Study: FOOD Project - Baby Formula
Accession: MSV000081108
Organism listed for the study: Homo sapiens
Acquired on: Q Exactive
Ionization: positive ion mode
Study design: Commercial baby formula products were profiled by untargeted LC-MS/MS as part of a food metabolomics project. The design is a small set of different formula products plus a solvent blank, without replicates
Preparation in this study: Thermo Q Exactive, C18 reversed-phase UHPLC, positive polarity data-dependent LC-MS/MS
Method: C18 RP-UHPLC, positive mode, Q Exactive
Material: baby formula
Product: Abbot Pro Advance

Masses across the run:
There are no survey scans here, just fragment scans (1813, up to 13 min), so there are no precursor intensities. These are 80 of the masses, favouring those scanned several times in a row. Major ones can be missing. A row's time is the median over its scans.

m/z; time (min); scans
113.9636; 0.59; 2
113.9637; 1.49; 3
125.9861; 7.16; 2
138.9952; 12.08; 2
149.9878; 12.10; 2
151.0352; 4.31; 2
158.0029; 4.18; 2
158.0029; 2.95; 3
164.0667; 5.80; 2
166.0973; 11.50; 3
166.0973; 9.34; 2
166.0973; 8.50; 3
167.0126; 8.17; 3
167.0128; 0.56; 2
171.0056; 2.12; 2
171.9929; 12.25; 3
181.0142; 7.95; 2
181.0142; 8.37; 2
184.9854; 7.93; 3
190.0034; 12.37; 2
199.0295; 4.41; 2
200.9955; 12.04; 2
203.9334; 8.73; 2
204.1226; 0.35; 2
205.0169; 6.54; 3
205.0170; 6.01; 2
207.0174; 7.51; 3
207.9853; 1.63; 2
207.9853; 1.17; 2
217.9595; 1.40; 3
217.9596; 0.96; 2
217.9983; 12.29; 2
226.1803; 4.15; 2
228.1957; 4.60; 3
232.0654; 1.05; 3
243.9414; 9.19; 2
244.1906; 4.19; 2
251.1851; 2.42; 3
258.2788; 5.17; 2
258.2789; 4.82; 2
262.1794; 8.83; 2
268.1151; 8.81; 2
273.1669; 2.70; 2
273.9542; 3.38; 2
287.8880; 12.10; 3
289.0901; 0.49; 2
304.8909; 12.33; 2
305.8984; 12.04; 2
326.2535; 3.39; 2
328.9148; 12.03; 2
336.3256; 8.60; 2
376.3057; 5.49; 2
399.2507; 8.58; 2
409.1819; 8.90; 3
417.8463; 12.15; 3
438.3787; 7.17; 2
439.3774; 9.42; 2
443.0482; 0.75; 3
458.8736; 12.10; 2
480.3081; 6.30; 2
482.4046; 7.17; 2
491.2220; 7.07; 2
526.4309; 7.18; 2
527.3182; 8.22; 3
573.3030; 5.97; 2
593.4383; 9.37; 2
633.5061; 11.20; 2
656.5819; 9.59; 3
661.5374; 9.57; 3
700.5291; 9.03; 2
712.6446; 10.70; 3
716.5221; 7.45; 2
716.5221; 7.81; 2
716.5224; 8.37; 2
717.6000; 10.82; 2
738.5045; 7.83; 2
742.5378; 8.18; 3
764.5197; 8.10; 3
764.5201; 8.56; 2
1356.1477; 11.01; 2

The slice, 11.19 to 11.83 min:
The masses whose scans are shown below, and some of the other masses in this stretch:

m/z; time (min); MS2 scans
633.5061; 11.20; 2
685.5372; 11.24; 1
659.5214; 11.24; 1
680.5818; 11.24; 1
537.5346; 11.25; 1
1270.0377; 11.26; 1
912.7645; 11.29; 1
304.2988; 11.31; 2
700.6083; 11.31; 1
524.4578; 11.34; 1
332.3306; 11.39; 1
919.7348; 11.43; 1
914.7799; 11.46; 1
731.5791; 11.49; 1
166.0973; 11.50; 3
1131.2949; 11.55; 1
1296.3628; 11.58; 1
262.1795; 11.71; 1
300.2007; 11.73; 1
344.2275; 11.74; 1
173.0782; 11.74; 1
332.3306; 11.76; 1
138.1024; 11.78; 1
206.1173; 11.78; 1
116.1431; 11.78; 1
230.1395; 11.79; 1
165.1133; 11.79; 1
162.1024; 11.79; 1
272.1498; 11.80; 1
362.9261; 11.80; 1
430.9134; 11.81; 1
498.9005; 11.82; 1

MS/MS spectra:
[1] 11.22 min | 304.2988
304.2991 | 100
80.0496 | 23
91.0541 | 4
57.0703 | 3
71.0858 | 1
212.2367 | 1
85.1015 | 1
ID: Tentatively Benzododecinium, CCCCCCCCCCCC[N+](C)(C)Cc1ccccc1 or a related isomer (C21H38N, [M]+). Estimated probability 0.70.
Peak assignments:
  57.0703 C4H9+
  71.0858 C5H11+
  80.0496 C5H6N+
  91.0541 C7H7+
  304.2991 C21H38N+ precursor
Possible structures for C21H38N [M]+ (probability):
  0.39 Benzododecinium, CCCCCCCCCCCC[N+](C)(C)Cc1ccccc1
  0.06 Cetylpyridinium, CCCCCCCCCCCCCCCC[n+]1ccccc1
  0.55 something else

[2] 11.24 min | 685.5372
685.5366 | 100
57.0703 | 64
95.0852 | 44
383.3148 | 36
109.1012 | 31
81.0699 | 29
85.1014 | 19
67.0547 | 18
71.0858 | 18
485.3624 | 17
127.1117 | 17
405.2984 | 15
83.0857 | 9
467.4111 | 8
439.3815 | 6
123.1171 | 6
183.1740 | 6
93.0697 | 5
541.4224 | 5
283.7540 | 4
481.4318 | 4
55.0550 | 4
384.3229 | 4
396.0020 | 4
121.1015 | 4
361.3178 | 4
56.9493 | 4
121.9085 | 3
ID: C41H74NaO6+; most likely C41H74O6 as [M+Na]+. No structure assigned. Estimated probability 0.91. Likely class: Glycerolipids.
Peak assignments:
  55.0550 C4H7+
  57.0703 C4H9+
  67.0547 C5H7+
  71.0858 C5H11+
  81.0699 C6H9+
  83.0857 C6H11+
  85.1014 C6H13+
  93.0697 C7H9+
  95.0852 C7H11+
  109.1012 C8H13+
  121.1015 C9H13+
  123.1171 C9H15+
  127.1117 C8H15O+
  183.1740 C12H23O+
  467.4111 C29H55O4+
  485.3624 C29H50NaO4+
  541.4224 C33H58NaO4+
  685.5366 C41H74NaO6+ precursor

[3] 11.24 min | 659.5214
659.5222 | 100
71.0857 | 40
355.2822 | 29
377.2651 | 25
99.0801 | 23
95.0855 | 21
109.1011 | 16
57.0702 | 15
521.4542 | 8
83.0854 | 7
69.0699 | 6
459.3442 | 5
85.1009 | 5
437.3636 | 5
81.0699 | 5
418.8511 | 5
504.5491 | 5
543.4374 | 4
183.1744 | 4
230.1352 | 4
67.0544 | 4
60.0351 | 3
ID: C39H72NaO6+; most likely C39H72O6 as [M+Na]+. No structure assigned. Estimated probability 0.97.
Peak assignments:
  57.0702 C4H9+
  67.0544 C5H7+
  69.0699 C5H9+
  71.0857 C5H11+
  81.0699 C6H9+
  83.0854 C6H11+
  85.1009 C6H13+
  95.0855 C7H11+
  99.0801 C6H11O+
  109.1011 C8H13+
  183.1744 C12H23O+
  355.2822 C19H40NaO4+
  377.2651 C21H38NaO4+
  437.3636 C27H49O4+
  459.3442 C27H48NaO4+
  543.4374 C33H60NaO4+
  659.5222 C39H72NaO6+ precursor

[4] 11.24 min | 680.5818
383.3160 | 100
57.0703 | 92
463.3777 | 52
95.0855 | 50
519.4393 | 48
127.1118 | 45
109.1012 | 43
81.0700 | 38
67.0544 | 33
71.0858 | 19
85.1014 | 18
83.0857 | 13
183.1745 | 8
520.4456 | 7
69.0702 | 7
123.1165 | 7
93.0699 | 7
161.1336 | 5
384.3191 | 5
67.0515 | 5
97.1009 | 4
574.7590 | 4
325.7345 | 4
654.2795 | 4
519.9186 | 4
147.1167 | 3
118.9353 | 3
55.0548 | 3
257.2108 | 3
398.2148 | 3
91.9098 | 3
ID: Comes out with scan 2, and the two masses fit one molecule, C41H74O6, as [M+Na]+ there and [M+NH4]+ here. Lipid: TG 38:2 (C41H74O6, [M+NH4]+).
Peak assignments:
  57.0703 C4H9+
  67.0544 C5H7+
  69.0702 C5H9+
  71.0858 C5H11+
  81.0700 C6H9+
  83.0857 C6H11+
  85.1014 C6H13+
  93.0699 C7H9+
  95.0855 C7H11+
  97.1009 C7H13+
  109.1012 C8H13+
  123.1165 C9H15+
  127.1118 C8H15O+
  183.1745 C12H23O+
  383.3160 C23H43O4+
  463.3777 C29H51O4+
  519.4393 C33H59O4+

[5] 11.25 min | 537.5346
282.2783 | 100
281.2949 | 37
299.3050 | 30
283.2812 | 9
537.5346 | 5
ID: C34H69N2O2+; most likely C34H68N2O2 as [M+H]+. No structure assigned. Estimated probability 1.00. Likely class: Fatty Acyls.
Peak assignments:
  281.2949 C18H37N2+
  282.2783 C18H36NO+
  299.3050 C18H39N2O+
  537.5346 C34H69N2O2+ precursor
Possible structures for C34H68N2O2 [M+H]+ (probability):
  0.62 N-[2-(hexadecanoylamino)ethyl]hexadecanamide, CCCCCCCCCCCCCCCC(=O)NCCNC(=O)CCCCCCCCCCCCCCC
  0.38 something else

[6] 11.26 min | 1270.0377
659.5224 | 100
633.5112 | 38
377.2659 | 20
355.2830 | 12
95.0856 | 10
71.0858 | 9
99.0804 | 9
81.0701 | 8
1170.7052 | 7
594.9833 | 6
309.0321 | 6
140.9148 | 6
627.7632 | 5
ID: Low-mass fragments fit 99.0804 C6H11O+, 95.0856 C7H11+, 81.0701 C6H9+, 71.0858 C5H11+.

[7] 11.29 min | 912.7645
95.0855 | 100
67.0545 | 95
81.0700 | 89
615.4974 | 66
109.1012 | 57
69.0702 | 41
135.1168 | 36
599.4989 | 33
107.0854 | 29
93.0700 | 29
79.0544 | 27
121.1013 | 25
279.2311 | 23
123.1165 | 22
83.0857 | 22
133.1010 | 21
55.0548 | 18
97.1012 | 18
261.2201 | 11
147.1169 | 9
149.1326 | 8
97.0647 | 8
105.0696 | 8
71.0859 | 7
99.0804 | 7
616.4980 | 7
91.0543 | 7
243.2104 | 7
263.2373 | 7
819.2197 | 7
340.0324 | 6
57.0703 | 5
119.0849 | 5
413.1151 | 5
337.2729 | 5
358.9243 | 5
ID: Ion formula probably C57H102NO7+.
Peak assignments:
  55.0548 C4H7+
  57.0703 C4H9+
  67.0545 C5H7+
  69.0702 C5H9+
  71.0859 C5H11+
  79.0544 C6H7+
  81.0700 C6H9+
  83.0857 C6H11+
  91.0543 C7H7+
  93.0700 C7H9+
  95.0855 C7H11+
  97.0647 C6H9O+
  97.1012 C7H13+
  99.0804 C6H11O+
  105.0696 C8H9+
  107.0854 C8H11+
  109.1012 C8H13+
  119.0849 C9H11+
  121.1013 C9H13+
  123.1165 C9H15+
  133.1010 C10H13+
  135.1168 C10H15+
  147.1169 C11H15+
  149.1326 C11H17+
  243.2104 C18H27+
  261.2201 C18H29O+
  263.2373 C18H31O+
  279.2311 C18H31O2+
  337.2729 C21H37O3+
  615.4974 C39H67O5+

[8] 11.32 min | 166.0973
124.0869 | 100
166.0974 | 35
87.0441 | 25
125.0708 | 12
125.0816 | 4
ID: C8H12N3O+; most likely C8H11N3O as [M+H]+. No structure assigned. Estimated probability 0.95.
Peak assignments:
  124.0869 C6H10N3+
  125.0708 C6H9N2O+
  166.0974 C8H12N3O+ precursor
Possible structures for C8H11N3O [M+H]+ (probability):
  0.07 N-(2,5-dimethylpyrimidin-4-yl)acetamide, CC(=O)Nc1nc(C)ncc1C (in silico)
  0.05 N-(4,6-dimethylpyrimidin-2-yl)acetamide, CC(=O)Nc1nc(C)cc(C)n1
  0.88 something else

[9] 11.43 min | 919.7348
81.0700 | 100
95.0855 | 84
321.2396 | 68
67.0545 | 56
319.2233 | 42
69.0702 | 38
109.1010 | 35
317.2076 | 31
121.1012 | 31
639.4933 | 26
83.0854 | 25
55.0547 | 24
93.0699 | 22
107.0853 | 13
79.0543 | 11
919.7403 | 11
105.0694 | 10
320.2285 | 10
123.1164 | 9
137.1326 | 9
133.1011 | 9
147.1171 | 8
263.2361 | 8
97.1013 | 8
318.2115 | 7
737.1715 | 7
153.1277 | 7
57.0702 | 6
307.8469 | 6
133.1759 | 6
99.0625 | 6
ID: Ion formula probably C57H100NaO7+.
Peak assignments:
  55.0547 C4H7+
  57.0702 C4H9+
  67.0545 C5H7+
  69.0702 C5H9+
  79.0543 C6H7+
  81.0700 C6H9+
  83.0854 C6H11+
  93.0699 C7H9+
  95.0855 C7H11+
  97.1013 C7H13+
  105.0694 C8H9+
  107.0853 C8H11+
  109.1010 C8H13+
  121.1012 C9H13+
  123.1164 C9H15+
  133.1011 C10H13+
  137.1326 C10H17+
  147.1171 C11H15+
  153.1277 C10H17O+
  263.2361 C18H31O+
  317.2076 C18H30NaO3+
  319.2233 C18H32NaO3+
  321.2396 C18H34NaO3+
  639.4933 C39H68NaO5+
  919.7403 C57H100NaO7+ precursor

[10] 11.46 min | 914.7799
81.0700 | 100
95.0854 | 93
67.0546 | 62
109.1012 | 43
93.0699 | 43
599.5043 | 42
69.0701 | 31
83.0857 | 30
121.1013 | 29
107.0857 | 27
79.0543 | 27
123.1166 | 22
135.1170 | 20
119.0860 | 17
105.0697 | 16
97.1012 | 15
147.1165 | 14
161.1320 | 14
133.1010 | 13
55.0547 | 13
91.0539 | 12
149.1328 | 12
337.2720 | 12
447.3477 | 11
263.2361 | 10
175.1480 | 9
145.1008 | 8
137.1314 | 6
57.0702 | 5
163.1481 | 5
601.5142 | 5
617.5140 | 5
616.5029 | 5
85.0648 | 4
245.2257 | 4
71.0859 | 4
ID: C57H104NO7+; most likely C57H100O7 as [M+NH4]+. No structure assigned. Estimated probability 0.93.
Peak assignments:
  55.0547 C4H7+
  57.0702 C4H9+
  67.0546 C5H7+
  69.0701 C5H9+
  71.0859 C5H11+
  79.0543 C6H7+
  81.0700 C6H9+
  83.0857 C6H11+
  85.0648 C5H9O+
  91.0539 C7H7+
  93.0699 C7H9+
  95.0854 C7H11+
  97.1012 C7H13+
  105.0697 C8H9+
  107.0857 C8H11+
  109.1012 C8H13+
  119.0860 C9H11+
  121.1013 C9H13+
  123.1166 C9H15+
  133.1010 C10H13+
  135.1170 C10H15+
  145.1008 C11H13+
  147.1165 C11H15+
  149.1328 C11H17+
  161.1320 C12H17+
  163.1481 C12H19+
  175.1480 C13H19+
  245.2257 C18H29+
  263.2361 C18H31O+
  447.3477 C28H47O4+
  599.5043 C39H67O4+
  617.5140 C39H69O5+

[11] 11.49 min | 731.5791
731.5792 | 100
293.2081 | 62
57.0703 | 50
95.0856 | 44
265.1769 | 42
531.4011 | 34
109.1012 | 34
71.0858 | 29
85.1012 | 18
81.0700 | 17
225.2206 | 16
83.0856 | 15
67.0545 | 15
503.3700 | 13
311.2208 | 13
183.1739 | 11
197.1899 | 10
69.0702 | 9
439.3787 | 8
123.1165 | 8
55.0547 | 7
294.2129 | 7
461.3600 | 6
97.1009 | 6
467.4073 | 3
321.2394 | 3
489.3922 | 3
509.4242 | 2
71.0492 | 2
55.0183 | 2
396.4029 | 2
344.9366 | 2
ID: Low-mass fragments fit 123.1165 C9H15+, 109.1012 C8H13+, 97.1009 C7H13+, 95.0856 C7H11+, 85.1012 C6H13+, 83.0856 C6H11+, 81.0700 C6H9+, 71.0858 C5H11+, 69.0702 C5H9+, 67.0545 C5H7+, 57.0703 C4H9+, 55.0547 C4H7+. Tentative formulas, best first: C40H79N2O9+, score 0.18.

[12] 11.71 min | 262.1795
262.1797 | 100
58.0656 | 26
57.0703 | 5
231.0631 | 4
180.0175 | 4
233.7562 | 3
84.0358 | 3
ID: Composition C16H24NO2+; not identified further. Estimated probability 0.91.
Peak assignments:
  57.0703 C4H9+
  58.0656 C3H8N+
  262.1797 C16H24NO2+ precursor
Possible structures for C16H25NO3 [M+H-H2O]+ (probability):
  0.23 Axomadol, COc1cccc(C2(O)CC(O)CCC2CN(C)C)c1
  0.77 something else

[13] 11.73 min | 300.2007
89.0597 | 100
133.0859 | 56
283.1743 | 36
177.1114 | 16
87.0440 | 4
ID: Best structure, with high confidence: Hexaethylene glycol, OCCOCCOCCOCCOCCOCCO (C12H26O7, [M+NH4]+). Estimated probability 0.95. Likely class: Organooxygen compounds.
Peak assignments:
  89.0597 C4H9O2+
  133.0859 C6H13O3+
  283.1743 C12H27O7+
Possible structures for C12H26O7 [M+NH4]+ (probability):
  0.95 Hexaethylene glycol, OCCOCCOCCOCCOCCOCCO
  0.05 something else

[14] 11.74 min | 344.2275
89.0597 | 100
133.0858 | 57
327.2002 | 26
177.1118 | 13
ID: [M+NH4]+ of C14H30O8: heptaethylene glycol, OCCOCCOCCOCCOCCOCCOCCO, or an isomer much like it. Estimated probability 0.98. Likely class: Organooxygen compounds.
Peak assignments:
  89.0597 C4H9O2+
  133.0858 C6H13O3+
  177.1118 C8H17O4+
  327.2002 C14H31O8+
Possible structures for C14H30O8 [M+NH4]+ (probability):
  0.48 heptaethylene glycol, OCCOCCOCCOCCOCCOCCOCCO
  0.52 something else

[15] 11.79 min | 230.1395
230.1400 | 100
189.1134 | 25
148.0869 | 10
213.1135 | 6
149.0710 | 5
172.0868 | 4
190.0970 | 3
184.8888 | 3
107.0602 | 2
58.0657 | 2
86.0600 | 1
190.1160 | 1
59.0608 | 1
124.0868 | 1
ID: Composition C12H16N5+; not identified further. Estimated probability 0.94.
Peak assignments:
  58.0657 C3H8N+
  107.0602 C6H7N2+
  148.0869 C8H10N3+
  172.0868 C10H10N3+
  189.1134 C10H13N4+
  213.1135 C12H13N4+
  230.1400 C12H16N5+ precursor

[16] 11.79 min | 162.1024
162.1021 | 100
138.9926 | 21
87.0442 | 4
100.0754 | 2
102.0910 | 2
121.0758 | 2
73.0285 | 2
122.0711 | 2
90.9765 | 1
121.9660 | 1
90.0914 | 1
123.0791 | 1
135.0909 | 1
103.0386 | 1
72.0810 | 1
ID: Ion formula probably C9H12N3+. The call may need more than this one scan.

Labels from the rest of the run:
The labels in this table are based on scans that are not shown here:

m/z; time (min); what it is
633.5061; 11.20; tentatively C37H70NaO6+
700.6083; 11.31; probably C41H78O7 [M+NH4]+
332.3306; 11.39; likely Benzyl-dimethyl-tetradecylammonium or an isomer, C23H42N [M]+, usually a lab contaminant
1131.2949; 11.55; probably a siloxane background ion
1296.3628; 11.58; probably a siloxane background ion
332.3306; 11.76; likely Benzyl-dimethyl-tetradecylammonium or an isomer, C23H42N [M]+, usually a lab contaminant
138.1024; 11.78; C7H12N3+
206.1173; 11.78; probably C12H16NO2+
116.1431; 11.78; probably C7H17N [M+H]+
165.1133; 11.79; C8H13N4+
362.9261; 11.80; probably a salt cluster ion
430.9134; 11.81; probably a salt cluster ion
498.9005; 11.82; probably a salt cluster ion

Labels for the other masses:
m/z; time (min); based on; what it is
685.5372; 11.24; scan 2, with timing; probably [M+Na]+ of the molecule that gives 680.5818 (TG 38:2)
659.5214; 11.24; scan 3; probably C39H72O6 [M+Na]+
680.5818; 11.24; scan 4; TG 38:2, C41H74O6 [M+NH4]+
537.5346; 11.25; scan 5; probably C34H68N2O2 [M+H]+
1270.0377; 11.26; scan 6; no label
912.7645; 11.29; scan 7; tentatively C57H102NO7+
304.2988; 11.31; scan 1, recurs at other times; tentatively Benzododecinium or an isomer, C21H38N [M]+, usually a lab contaminant (perhaps background, or a peak's tail)
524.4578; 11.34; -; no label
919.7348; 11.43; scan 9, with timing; probably [M+Na]+ of the molecule that gives 914.7799 (C57H100O7)
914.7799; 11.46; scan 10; probably C57H100O7 [M+NH4]+
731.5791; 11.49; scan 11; no label
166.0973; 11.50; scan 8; probably C8H11N3O [M+H]+
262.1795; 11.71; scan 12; C16H24NO2+
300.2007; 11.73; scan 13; Hexaethylene glycol, C12H26O7 [M+NH4]+, usually a lab contaminant
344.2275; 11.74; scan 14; heptaethylene glycol or an isomer, C14H30O8 [M+NH4]+, usually a lab contaminant
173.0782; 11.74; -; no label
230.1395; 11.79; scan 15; C12H16N5+
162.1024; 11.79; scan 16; tentatively C9H12N3+
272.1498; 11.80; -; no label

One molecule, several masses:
- At 11.24 min, 2 masses probably come from one molecule, TG 38:2 (C41H74O6): 680.5818 [M+NH4]+ and 685.5372 [M+Na]+.
- At 11.46 min, 2 masses probably come from one molecule, C57H100O7: 914.7799 [M+NH4]+ and 919.7348 [M+Na]+.